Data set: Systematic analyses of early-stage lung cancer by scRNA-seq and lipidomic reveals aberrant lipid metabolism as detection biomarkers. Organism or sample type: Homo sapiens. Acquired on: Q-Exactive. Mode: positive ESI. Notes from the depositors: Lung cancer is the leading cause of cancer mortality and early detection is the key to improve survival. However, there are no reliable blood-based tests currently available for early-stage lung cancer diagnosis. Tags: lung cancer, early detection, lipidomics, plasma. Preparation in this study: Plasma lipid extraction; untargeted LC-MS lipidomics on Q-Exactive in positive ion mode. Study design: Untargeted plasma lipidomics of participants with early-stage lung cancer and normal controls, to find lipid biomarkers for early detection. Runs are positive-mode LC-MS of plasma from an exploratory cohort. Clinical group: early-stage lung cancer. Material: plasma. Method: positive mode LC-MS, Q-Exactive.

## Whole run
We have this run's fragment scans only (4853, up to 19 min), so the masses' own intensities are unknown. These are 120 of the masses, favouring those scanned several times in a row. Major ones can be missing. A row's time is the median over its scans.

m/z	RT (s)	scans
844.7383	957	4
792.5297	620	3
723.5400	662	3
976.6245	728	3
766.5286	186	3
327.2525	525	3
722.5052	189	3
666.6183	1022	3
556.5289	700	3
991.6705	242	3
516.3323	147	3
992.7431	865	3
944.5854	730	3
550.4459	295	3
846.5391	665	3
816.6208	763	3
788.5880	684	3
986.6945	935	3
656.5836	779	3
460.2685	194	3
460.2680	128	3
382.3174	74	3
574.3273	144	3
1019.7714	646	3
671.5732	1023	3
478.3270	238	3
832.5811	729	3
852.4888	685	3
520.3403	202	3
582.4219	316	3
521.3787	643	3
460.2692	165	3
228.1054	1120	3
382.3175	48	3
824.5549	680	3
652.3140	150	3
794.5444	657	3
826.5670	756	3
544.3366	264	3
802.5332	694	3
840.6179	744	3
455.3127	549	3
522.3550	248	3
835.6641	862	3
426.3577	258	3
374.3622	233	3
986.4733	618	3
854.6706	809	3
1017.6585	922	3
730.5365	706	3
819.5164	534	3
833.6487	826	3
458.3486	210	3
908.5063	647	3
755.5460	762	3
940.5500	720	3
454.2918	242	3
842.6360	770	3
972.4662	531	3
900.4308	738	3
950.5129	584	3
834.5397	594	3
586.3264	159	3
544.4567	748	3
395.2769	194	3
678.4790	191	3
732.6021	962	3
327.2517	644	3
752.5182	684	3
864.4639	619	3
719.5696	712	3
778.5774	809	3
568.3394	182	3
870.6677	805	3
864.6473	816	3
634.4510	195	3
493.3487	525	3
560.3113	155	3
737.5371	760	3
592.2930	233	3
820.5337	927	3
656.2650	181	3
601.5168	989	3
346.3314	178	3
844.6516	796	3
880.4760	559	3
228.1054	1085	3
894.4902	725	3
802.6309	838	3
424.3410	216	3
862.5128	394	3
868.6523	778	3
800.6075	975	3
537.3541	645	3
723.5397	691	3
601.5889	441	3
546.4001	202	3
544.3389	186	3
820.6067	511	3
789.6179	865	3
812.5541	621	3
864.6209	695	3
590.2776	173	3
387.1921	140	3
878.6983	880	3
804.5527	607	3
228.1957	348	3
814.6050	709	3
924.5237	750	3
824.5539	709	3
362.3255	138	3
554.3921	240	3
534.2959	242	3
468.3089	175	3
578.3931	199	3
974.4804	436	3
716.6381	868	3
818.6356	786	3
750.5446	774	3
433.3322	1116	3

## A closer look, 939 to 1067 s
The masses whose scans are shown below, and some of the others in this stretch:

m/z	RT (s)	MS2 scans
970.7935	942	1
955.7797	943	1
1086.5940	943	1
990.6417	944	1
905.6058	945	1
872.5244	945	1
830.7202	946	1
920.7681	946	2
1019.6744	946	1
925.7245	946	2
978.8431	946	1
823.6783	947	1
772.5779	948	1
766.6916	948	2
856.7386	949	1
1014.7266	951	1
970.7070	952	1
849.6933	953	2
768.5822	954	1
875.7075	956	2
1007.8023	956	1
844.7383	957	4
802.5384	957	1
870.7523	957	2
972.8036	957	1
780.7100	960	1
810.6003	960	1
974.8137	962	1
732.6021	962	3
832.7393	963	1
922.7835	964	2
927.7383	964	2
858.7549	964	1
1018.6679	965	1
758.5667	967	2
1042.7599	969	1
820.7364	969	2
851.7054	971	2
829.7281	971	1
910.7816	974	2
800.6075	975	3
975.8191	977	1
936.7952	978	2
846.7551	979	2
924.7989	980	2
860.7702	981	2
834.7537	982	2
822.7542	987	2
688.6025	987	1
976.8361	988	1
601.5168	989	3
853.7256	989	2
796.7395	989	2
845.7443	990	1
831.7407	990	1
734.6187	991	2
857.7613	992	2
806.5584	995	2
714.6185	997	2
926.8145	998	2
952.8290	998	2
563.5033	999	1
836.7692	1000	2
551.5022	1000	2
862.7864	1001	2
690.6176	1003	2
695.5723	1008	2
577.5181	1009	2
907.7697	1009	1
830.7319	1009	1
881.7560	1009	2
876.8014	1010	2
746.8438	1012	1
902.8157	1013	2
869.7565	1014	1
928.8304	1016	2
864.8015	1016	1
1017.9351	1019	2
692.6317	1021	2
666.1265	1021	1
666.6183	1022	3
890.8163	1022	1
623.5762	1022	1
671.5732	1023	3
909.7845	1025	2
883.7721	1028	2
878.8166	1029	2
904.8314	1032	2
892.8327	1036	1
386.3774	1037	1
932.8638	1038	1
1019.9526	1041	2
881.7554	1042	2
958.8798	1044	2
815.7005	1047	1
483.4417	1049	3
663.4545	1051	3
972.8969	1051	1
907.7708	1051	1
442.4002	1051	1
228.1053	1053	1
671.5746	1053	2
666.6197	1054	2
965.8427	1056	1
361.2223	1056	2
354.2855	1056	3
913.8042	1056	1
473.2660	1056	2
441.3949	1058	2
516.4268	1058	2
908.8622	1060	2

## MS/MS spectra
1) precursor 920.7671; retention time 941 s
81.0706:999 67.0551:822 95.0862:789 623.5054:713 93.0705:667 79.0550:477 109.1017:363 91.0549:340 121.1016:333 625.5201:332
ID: triacylglycerol; TG 56:8; C59H98O6; [M+NH4]+. Only the total of carbons and double bonds is known.
Assigned peaks: 67.0551 C5H7+; 79.0550 C6H7+; 81.0706 C6H9+; 91.0549 C7H7+; 93.0705 C7H9+; 95.0862 C7H11+; 109.1017 C8H13+; 121.1016 C9H13+; 623.5054 C41H67O4+; 625.5201 C41H69O4+

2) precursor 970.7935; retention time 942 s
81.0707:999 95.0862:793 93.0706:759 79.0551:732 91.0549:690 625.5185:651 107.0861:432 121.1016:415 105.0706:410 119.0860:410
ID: The ion is C63H104NO6+. Likely class: Glycerolipids.
Assigned peaks: 79.0551 C6H7+; 81.0707 C6H9+; 91.0549 C7H7+; 93.0706 C7H9+; 95.0862 C7H11+; 105.0706 C8H9+; 107.0861 C8H11+; 119.0860 C9H11+; 121.1016 C9H13+; 625.5185 C41H69O4+

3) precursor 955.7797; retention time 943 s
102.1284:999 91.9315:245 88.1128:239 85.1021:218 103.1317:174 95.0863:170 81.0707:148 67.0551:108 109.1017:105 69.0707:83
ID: Best ion formula, uncertain: C61H104NaO6+. This ion alone may not settle the call. Much of the strong signal is not assigned to this ion.

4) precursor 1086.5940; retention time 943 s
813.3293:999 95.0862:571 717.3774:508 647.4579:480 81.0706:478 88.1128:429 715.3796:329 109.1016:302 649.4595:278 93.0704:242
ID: Low-mass fragments fit 109.1016 C8H13+, 95.0862 C7H11+, 93.0704 C7H9+, 88.1128 C5H14N+, 81.0706 C6H9+.

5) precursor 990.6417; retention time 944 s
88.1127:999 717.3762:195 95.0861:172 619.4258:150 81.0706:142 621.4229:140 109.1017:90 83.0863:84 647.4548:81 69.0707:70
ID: Low-mass fragments fit 109.1017 C8H13+, 95.0861 C7H11+, 88.1127 C5H14N+, 83.0863 C6H11+, 81.0706 C6H9+, 69.0707 C5H9+.

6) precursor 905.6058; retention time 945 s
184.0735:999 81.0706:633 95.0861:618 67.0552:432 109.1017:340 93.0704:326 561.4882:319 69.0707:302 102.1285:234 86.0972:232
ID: Low-mass fragments fit 109.1017 C8H13+, 102.1285 C6H16N+, 95.0861 C7H11+, 93.0704 C7H9+, 86.0972 C5H12N+, 81.0706 C6H9+, 69.0707 C5H9+, 67.0552 C5H7+.

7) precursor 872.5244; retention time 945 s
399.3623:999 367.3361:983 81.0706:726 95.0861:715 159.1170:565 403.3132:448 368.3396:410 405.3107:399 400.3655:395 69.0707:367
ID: Low-mass fragments fit 95.0861 C7H11+, 81.0706 C6H9+, 69.0707 C5H9+.

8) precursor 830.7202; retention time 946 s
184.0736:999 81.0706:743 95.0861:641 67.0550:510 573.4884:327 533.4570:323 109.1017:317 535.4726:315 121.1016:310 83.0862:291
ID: Formula only (level 4): ion C52H96NO6+; adduct uncertain.
Assigned peaks: 67.0550 C5H7+; 81.0706 C6H9+; 83.0862 C6H11+; 95.0861 C7H11+; 109.1017 C8H13+; 121.1016 C9H13+; 533.4570 C34H61O4+; 535.4726 C34H63O4+; 573.4884 C37H65O4+

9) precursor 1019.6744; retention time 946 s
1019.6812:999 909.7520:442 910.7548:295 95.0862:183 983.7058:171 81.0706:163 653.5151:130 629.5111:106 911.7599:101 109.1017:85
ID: Neutral losses: HCl to 983.7058. Low-mass fragments fit 109.1017 C8H13+, 95.0862 C7H11+, 81.0706 C6H9+.

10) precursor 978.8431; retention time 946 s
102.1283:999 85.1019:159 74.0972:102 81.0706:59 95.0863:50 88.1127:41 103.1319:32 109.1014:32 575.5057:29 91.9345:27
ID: Best ion formula, uncertain: C63H112NO6+.
Assigned peaks: 81.0706 C6H9+; 85.1019 C6H13+; 95.0863 C7H11+

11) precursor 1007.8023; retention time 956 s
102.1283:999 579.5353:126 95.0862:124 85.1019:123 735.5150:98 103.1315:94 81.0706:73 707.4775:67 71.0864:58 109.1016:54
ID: Low-mass fragments fit 109.1016 C8H13+, 102.1283 C6H16N+, 95.0862 C7H11+, 85.1019 C6H13+, 81.0706 C6H9+, 71.0864 C5H11+.

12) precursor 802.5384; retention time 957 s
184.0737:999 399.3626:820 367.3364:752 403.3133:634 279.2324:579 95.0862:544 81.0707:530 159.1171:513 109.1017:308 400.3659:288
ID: [M+H]+ of PC 38:8, C46H76NO8P (rule-based lipid annotation).
Assigned peaks: 81.0707 C6H9+; 95.0862 C7H11+; 109.1017 C8H13+; 159.1171 C12H15+; 184.0737 C5H15NO4P+; 279.2324 C18H31O2+; 367.3364 C27H43+; 399.3626 C28H47O+

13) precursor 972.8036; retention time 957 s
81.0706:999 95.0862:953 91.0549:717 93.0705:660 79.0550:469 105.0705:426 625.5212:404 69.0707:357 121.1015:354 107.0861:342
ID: The ion is C63H106NO6+. Likely class: Glycerolipids.
Assigned peaks: 69.0707 C5H9+; 79.0550 C6H7+; 81.0706 C6H9+; 91.0549 C7H7+; 93.0705 C7H9+; 95.0862 C7H11+; 105.0705 C8H9+; 107.0861 C8H11+; 121.1015 C9H13+; 625.5212 C41H69O4+

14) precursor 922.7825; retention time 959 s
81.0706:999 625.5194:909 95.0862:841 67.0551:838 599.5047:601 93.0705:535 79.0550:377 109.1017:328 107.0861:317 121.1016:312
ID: The ion is C59H104NO6+. Likely class: Glycerolipids.
Assigned peaks: 67.0551 C5H7+; 79.0550 C6H7+; 81.0706 C6H9+; 93.0705 C7H9+; 95.0862 C7H11+; 107.0861 C8H11+; 109.1017 C8H13+; 121.1016 C9H13+; 599.5047 C39H67O4+; 625.5194 C41H69O4+

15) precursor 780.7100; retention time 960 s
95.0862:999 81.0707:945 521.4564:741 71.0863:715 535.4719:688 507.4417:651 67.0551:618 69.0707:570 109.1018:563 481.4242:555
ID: Formula only (level 4): ion C48H94NO6+; adduct uncertain.
Assigned peaks: 67.0551 C5H7+; 69.0707 C5H9+; 71.0863 C5H11+; 81.0707 C6H9+; 95.0862 C7H11+; 109.1018 C8H13+; 481.4242 C30H57O4+; 507.4417 C32H59O4+; 521.4564 C33H61O4+; 535.4719 C34H63O4+

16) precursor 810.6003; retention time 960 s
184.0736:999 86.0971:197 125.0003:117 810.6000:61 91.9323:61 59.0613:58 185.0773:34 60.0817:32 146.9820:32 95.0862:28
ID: Ion C46H85NO8P+, likely [M+H]+ of C46H84NO8P; structure open. Likely class: Glycerophospholipids.
Assigned peaks: 86.0971 C5H12N+; 125.0003 C2H6O4P+; 184.0736 C5H15NO4P+; 810.6000 precursor

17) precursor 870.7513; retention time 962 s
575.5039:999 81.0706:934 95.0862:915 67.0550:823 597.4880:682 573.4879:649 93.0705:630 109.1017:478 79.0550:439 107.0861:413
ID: [M+NH4]+ of TG 52:5, C55H96O6 (rule-based lipid annotation).
Assigned peaks: 67.0550 C5H7+; 79.0550 C6H7+; 81.0706 C6H9+; 93.0705 C7H9+; 95.0862 C7H11+; 107.0861 C8H11+; 109.1017 C8H13+; 573.4879 C37H65O4+; 575.5039 C37H67O4+; 597.4880 C39H65O4+

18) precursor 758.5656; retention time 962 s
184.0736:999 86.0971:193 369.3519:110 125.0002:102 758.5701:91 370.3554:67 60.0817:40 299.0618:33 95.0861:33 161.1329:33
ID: Level 3: PC 34:2 | C42H80NO8P | [M+H]+. Only the total of carbons and double bonds is known.
Assigned peaks: 86.0971 C5H12N+; 125.0002 C2H6O4P+; 184.0736 C5H15NO4P+; 369.3519 C27H45+; 758.5701 precursor

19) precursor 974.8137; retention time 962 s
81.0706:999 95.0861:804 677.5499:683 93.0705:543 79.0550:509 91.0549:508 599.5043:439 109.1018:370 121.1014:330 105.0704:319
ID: Best ion formula, uncertain: C63H108NO6+.
Assigned peaks: 79.0550 C6H7+; 81.0706 C6H9+; 91.0549 C7H7+; 93.0705 C7H9+; 95.0861 C7H11+; 105.0704 C8H9+; 109.1018 C8H13+; 121.1014 C9H13+; 599.5043 C39H67O4+; 677.5499 C45H73O4+

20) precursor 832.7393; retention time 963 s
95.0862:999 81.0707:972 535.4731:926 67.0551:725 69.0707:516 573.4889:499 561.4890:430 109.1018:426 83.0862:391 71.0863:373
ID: Lipid: TG 49:3 (C52H94O6, [M+NH4]+).
Assigned peaks: 67.0551 C5H7+; 69.0707 C5H9+; 71.0863 C5H11+; 81.0707 C6H9+; 83.0862 C6H11+; 95.0862 C7H11+; 109.1018 C8H13+; 535.4731 C34H63O4+; 561.4890 C36H65O4+; 573.4889 C37H65O4+

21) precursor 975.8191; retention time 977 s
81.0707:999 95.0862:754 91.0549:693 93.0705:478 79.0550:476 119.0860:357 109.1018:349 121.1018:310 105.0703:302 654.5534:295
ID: The ion is C63H108NO6+. Likely class: Glycerolipids. What was isolated is the M+1 isotope of that ion.

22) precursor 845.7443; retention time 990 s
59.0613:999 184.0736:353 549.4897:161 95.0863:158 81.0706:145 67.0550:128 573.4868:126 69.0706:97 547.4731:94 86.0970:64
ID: Tentatively the lipid SM 44:0;O2 (C49H101N2O6P, [M+H]+).
Assigned peaks: 59.0613 C2H7N2+; 67.0550 C5H7+; 69.0706 C5H9+; 81.0706 C6H9+; 86.0970 C5H12N+; 95.0863 C7H11+; 184.0736 C5H15NO4P+

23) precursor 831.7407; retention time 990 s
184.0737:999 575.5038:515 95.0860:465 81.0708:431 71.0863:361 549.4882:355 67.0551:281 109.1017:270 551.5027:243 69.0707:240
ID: Low-mass fragments fit 109.1017 C8H13+, 95.0860 C7H11+, 81.0708 C6H9+, 71.0863 C5H11+, 69.0707 C5H9+, 67.0551 C5H7+.

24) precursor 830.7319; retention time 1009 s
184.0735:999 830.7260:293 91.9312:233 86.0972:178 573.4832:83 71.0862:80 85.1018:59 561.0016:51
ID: Low-mass fragments fit 86.0972 C5H12N+, 85.1018 C6H13+, 71.0862 C5H11+.

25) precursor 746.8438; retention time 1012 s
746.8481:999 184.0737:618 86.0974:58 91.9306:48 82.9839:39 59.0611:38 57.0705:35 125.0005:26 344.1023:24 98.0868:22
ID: Low-mass fragments fit 86.0974 C5H12N+, 59.0611 C2H7N2+, 57.0705 C4H9+.

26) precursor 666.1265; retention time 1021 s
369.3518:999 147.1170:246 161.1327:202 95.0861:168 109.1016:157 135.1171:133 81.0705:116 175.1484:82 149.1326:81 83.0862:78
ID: Low-mass fragments fit 109.1016 C8H13+, 95.0861 C7H11+, 83.0862 C6H11+, 81.0705 C6H9+.

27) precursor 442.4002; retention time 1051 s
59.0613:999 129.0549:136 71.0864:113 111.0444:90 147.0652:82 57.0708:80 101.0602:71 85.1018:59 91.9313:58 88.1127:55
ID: Best ion formula, uncertain: C27H53O4+. What was isolated is the M+1 isotope of that ion.

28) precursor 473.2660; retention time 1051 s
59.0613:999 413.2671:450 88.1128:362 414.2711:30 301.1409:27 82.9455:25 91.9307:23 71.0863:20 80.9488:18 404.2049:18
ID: Low-mass fragments fit 88.1128 C5H14N+, 59.0613 C2H7N2+.

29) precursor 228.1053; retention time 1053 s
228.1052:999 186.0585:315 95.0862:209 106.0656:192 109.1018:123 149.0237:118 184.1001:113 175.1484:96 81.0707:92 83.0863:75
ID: Best ion formula, uncertain: C11H18NO2S+. This spectrum alone may not be enough to confirm it.
Assigned peaks: 81.0707 C6H9+ loss of C5H9NO2S; 83.0863 C6H11+ loss of C5H7NO2S; 95.0862 C7H11+ loss of C4H7NO2S; 106.0656 C7H8N+ loss of C4H10O2S; 109.1018 C8H13+ loss of C3H5NO2S; 186.0585 C8H12NO2S+ loss of C3H6; 228.1052 precursor

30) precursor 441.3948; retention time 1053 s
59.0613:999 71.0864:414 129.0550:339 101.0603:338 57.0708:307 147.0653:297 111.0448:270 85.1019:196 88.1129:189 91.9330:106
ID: Ion C27H53O4+, likely [M+H]+ of C27H52O4; structure open. Likely class: Fatty Acyls.
Assigned peaks: 57.0708 C4H9+; 71.0864 C5H11+; 85.1019 C6H13+; 101.0603 C5H9O2+; 111.0448 C6H7O2+; 129.0550 C6H9O3+; 147.0653 C6H11O4+
Possible structures for C27H52O4 [M+H]+ (probability): CCCCCCCCCCCCCOC(=O)CCCCC(=O)OCCCCCCCC (in silico): 0.14; other: 0.86

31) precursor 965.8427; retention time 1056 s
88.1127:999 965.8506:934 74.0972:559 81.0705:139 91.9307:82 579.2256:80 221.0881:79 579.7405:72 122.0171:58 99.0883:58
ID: The ion is C61H114NaO6+. This ion alone may not settle the call. Much of the strong signal is not assigned to this ion.

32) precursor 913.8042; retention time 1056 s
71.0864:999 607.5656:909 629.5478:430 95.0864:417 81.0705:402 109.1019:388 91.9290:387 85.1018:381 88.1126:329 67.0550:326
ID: Low-mass fragments fit 109.1019 C8H13+, 95.0864 C7H11+, 88.1126 C5H14N+, 85.1018 C6H13+, 81.0705 C6H9+, 71.0864 C5H11+, 67.0550 C5H7+.

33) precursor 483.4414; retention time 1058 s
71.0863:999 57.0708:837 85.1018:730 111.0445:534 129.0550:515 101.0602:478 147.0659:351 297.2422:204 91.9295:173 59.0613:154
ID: Ion C30H59O4+, likely [M+H]+ of C30H58O4; structure open. Likely class: Fatty Acyls.
Assigned peaks: 57.0708 C4H9+; 71.0863 C5H11+; 85.1018 C6H13+; 101.0602 C5H9O2+; 111.0445 C6H7O2+; 129.0550 C6H9O3+; 147.0659 C6H11O4+; 297.2422 C18H33O3+ loss of C12H26O
Possible structures for C30H58O4 [M+H]+ (probability): bis(10-methylundecyl) hexanedioate, CC(C)CCCCCCCCCOC(=O)CCCCC(=O)OCCCCCCCCCC(C)C: 0.24; didodecyl hexanedioate, CCCCCCCCCCCCOC(=O)CCCCC(=O)OCCCCCCCCCCCC: 0.09; bis(2-ethyldecyl) hexanedioate, CCCCCCCCC(CC)COC(=O)CCCCC(=O)OCC(CC)CCCCCCCC: 0.05; bis(2-butyloctyl) hexanedioate, CCCCCCC(CCCC)COC(=O)CCCCC(=O)OCC(CCCC)CCCCCC: 0.04; other: 0.58

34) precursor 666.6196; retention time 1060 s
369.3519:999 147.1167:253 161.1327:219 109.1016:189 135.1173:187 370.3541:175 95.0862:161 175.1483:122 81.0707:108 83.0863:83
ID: Lipid: CE 18:2 (C45H76O2, [M+NH4]+).
Assigned peaks: 81.0707 C6H9+; 83.0863 C6H11+; 95.0862 C7H11+; 109.1016 C8H13+; 135.1173 C10H15+; 147.1167 C11H15+; 161.1327 C12H17+; 175.1483 C13H19+; 369.3519 C27H45+

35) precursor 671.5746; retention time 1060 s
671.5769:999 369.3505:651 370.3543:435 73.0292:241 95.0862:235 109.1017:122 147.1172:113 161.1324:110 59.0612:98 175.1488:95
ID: Elutes with scan 34, and the two masses fit one molecule, C45H76O2, as [M+NH4]+ there and [M+Na]+ here. So this ion is probably C45H76NaO2+.
Assigned peaks: 73.0292 C3H5O2+; 95.0862 C7H11+; 109.1017 C8H13+; 147.1172 C11H15+; 161.1324 C12H17+; 175.1488 C13H19+; 671.5769 precursor

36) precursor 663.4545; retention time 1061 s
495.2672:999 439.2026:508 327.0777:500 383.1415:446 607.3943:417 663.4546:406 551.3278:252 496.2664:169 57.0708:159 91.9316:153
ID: Tentative: Tris(2,4-di-tert-butylphenyl)phosphate (C42H63O4P, [M+H]+), CC(C)(C)c1ccc(OP(=O)(Oc2ccc(C(C)(C)C)cc2C(C)(C)C)Oc2ccc(C(C)(C)C)cc2C(C)(C)C)c(C(C)(C)C)c1, or a close isomer. Belongs to Organic phosphoric acids and derivatives.
Assigned peaks: 327.0777 C18H16O4P+; 383.1415 C22H24O4P+; 439.2026 C26H32O4P+; 495.2672 C30H40O4P+ loss of C12H24; 551.3278 C34H48O4P+ loss of C8H16; 607.3943 C38H56O4P+ loss of C4H8; 663.4546 precursor

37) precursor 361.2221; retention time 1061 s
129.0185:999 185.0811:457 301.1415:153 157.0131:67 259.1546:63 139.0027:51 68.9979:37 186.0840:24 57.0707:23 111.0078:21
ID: C18H32O7, seen as [M+H]+. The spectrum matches Tributyl citrate, C(C)CCOC(=O)C(O)(CC(=O)OCCCC)CC(=O)OCCCC (MSI level 2). Belongs to Carboxylic acids and derivatives.
Assigned peaks: 57.0707 C4H9+ (*CCCC); 68.9979 C3HO2+; 111.0078 C5H3O3+; 129.0185 C5H5O4+; 157.0131 C6H5O5+; 185.0811 C9H13O4+ loss of C9H20O3

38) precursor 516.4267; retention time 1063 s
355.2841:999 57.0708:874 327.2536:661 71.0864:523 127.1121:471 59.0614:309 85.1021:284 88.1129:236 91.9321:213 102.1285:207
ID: The ion is C29H58NO6+. Likely class: Glycerolipids.
Assigned peaks: 57.0708 C4H9+; 71.0864 C5H11+; 85.1021 C6H13+; 127.1121 C8H15O+; 327.2536 C19H35O4+ loss of C10H23NO2; 355.2841 C21H39O4+ loss of C8H19NO2

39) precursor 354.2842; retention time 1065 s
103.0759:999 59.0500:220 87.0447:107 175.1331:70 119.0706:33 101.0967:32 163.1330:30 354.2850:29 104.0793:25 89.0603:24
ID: Ion C17H40NO6+, likely [M+NH4]+ of C17H36O6; structure open. Likely class: Organooxygen compounds.
Assigned peaks: 59.0500 C3H7O+; 87.0447 C4H7O2+; 103.0759 C5H11O2+; 175.1331 C9H19O3+; 354.2850 precursor
Possible structures for C17H36O6 [M+NH4]+ (probability): CCCCOCCOCCOCOCCOCCOCCCC: 0.42; other: 0.58

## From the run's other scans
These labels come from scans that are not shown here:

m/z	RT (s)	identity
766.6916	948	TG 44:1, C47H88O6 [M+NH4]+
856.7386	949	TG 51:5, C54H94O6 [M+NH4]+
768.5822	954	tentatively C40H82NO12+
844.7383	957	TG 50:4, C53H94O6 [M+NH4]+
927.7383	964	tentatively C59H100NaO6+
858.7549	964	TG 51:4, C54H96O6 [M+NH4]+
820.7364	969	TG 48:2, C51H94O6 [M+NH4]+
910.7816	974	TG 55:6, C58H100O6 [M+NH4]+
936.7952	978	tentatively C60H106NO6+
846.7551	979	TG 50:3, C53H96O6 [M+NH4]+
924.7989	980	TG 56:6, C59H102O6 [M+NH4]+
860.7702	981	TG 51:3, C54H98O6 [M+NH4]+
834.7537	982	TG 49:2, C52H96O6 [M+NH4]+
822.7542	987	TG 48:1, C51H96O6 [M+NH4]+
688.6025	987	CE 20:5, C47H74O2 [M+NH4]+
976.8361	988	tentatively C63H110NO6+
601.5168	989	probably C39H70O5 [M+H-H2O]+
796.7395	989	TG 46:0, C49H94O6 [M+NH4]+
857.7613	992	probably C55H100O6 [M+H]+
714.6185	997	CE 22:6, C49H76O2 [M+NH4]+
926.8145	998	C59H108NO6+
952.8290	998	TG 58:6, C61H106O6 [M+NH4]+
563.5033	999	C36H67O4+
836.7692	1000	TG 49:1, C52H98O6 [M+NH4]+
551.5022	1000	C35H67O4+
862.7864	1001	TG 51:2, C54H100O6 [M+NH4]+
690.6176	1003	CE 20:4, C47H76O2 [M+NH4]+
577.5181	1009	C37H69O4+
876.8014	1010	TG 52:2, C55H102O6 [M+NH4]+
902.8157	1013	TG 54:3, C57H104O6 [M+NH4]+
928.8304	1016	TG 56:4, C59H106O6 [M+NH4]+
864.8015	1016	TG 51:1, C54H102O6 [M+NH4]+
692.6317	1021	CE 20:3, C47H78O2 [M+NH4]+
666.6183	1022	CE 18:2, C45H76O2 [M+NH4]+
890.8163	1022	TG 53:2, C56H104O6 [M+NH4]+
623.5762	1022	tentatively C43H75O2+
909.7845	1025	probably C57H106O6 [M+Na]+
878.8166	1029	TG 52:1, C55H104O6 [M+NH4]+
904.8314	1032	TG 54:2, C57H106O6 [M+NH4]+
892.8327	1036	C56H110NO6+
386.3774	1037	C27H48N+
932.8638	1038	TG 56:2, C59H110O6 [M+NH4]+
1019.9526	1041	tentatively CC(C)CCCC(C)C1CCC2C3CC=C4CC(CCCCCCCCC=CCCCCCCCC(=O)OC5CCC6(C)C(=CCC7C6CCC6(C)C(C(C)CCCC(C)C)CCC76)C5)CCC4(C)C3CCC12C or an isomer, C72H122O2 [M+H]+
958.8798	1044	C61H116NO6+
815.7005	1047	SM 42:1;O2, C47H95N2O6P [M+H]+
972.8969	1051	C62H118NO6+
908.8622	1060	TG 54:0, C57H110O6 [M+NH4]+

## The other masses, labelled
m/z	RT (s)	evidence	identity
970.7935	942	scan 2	C63H104NO6+
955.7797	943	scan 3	tentatively C61H104NaO6+ (the spectrum may be mixed)
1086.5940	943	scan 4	no label
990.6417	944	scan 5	no label
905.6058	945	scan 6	no label
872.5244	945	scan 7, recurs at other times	no label (perhaps background, or a peak's tail)
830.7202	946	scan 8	C52H96NO6+
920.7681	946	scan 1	TG 56:8, C59H98O6 [M+NH4]+
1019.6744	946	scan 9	no label
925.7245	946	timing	probably [M+Na]+ of the molecule that gives 920.7681 (TG 56:8)
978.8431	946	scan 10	tentatively C63H112NO6+
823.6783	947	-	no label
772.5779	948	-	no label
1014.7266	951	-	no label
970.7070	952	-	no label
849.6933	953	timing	probably [M+Na]+ of the molecule that gives 844.7383 (TG 50:4)
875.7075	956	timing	probably [M+Na]+ of the molecule that gives 870.7523 (TG 52:5)
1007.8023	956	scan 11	no label
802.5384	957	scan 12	PC 38:8, C46H76NO8P [M+H]+
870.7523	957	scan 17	TG 52:5, C55H96O6 [M+NH4]+
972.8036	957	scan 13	C63H106NO6+
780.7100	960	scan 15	C48H94NO6+
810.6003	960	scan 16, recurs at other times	probably C46H84NO8P [M+H]+ (perhaps background, or a peak's tail)
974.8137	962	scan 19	tentatively C63H108NO6+
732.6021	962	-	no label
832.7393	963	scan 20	TG 49:3, C52H94O6 [M+NH4]+
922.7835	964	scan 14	C59H104NO6+
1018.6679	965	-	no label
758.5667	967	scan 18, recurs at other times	PC 34:2, C42H80NO8P [M+H]+ (perhaps background, or a peak's tail)
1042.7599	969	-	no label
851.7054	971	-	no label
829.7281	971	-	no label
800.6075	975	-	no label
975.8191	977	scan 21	perhaps an isotope peak of C63H108NO6+
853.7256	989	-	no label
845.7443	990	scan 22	tentatively SM 44:0;O2, C49H101N2O6P [M+H]+
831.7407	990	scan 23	no label
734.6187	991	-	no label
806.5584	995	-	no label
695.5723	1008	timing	probably [M+Na]+ of the molecule that gives 690.6176 (CE 20:4)
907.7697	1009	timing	probably [M+Na]+ of the molecule that gives 902.8157 (TG 54:3)
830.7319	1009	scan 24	no label
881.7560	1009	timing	probably [M+Na]+ of the molecule that gives 876.8014 (TG 52:2)
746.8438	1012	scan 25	no label
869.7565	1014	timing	probably [M+Na]+ of the molecule that gives 864.8015 (TG 51:1)
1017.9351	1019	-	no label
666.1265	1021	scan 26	no label
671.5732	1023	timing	probably [M+Na]+ of the molecule that gives 666.6183 (CE 18:2)
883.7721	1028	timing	probably [M+Na]+ of the molecule that gives 878.8166 (TG 52:1)
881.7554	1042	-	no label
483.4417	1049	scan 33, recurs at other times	probably C30H58O4 [M+H]+ (perhaps background, or a peak's tail)
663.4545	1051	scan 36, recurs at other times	tentatively Tris(2,4-di-tert-butylphenyl)phosphate or an isomer, C42H63O4P [M+H]+, usually a lab contaminant (perhaps background, or a peak's tail)
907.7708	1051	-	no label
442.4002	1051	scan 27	perhaps an isotope peak of C27H53O4+
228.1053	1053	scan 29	tentatively C11H18NO2S+
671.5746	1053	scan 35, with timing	probably [M+Na]+ of the molecule that gives 666.6197 (CE 18:2)
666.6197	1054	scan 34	CE 18:2, C45H76O2 [M+NH4]+
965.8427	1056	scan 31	probably C61H114NaO6+ (the spectrum may be mixed)
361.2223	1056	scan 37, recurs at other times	putatively Tributyl citrate, C18H32O7 [M+H]+, usually a lab contaminant (perhaps background, or a peak's tail)
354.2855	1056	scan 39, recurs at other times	probably C17H36O6 [M+NH4]+ (perhaps background, or a peak's tail)
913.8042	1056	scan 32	no label
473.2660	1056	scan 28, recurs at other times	no label (perhaps background, or a peak's tail)
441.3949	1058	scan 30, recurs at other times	probably C27H52O4 [M+H]+ (perhaps background, or a peak's tail)
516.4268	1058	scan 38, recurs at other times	C29H58NO6+ (perhaps background, or a peak's tail)

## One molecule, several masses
- At 946 s, 2 masses probably come from one molecule, TG 56:8 (C59H98O6): 920.7681 [M+NH4]+ and 925.7245 [M+Na]+.
- At 957 s, 2 masses probably come from one molecule, TG 50:4 (C53H94O6): 844.7383 [M+NH4]+ and 849.6933 [M+Na]+.
- At 957 s, 2 masses probably come from one molecule, TG 52:5 (C55H96O6): 870.7523 [M+NH4]+ and 875.7075 [M+Na]+.
- At 1003 s, 2 masses probably come from one molecule, CE 20:4 (C47H76O2): 690.6176 [M+NH4]+ and 695.5723 [M+Na]+.
- At 1010 s, 2 masses probably come from one molecule, TG 52:2 (C55H102O6): 876.8014 [M+NH4]+ and 881.7560 [M+Na]+.
- At 1013 s, 2 masses probably come from one molecule, TG 54:3 (C57H104O6): 902.8157 [M+NH4]+ and 907.7697 [M+Na]+.
- At 1016 s, 2 masses probably come from one molecule, TG 51:1 (C54H102O6): 864.8015 [M+NH4]+ and 869.7565 [M+Na]+.
- At 1022 s, 2 masses probably come from one molecule, CE 18:2 (C45H76O2): 666.6183 [M+NH4]+ and 671.5732 [M+Na]+.
- At 1029 s, 2 masses probably come from one molecule, TG 52:1 (C55H104O6): 878.8166 [M+NH4]+ and 883.7721 [M+Na]+.
- At 1054 s, 2 masses probably come from one molecule, CE 18:2 (C45H76O2): 666.6197 [M+NH4]+ and 671.5746 [M+Na]+.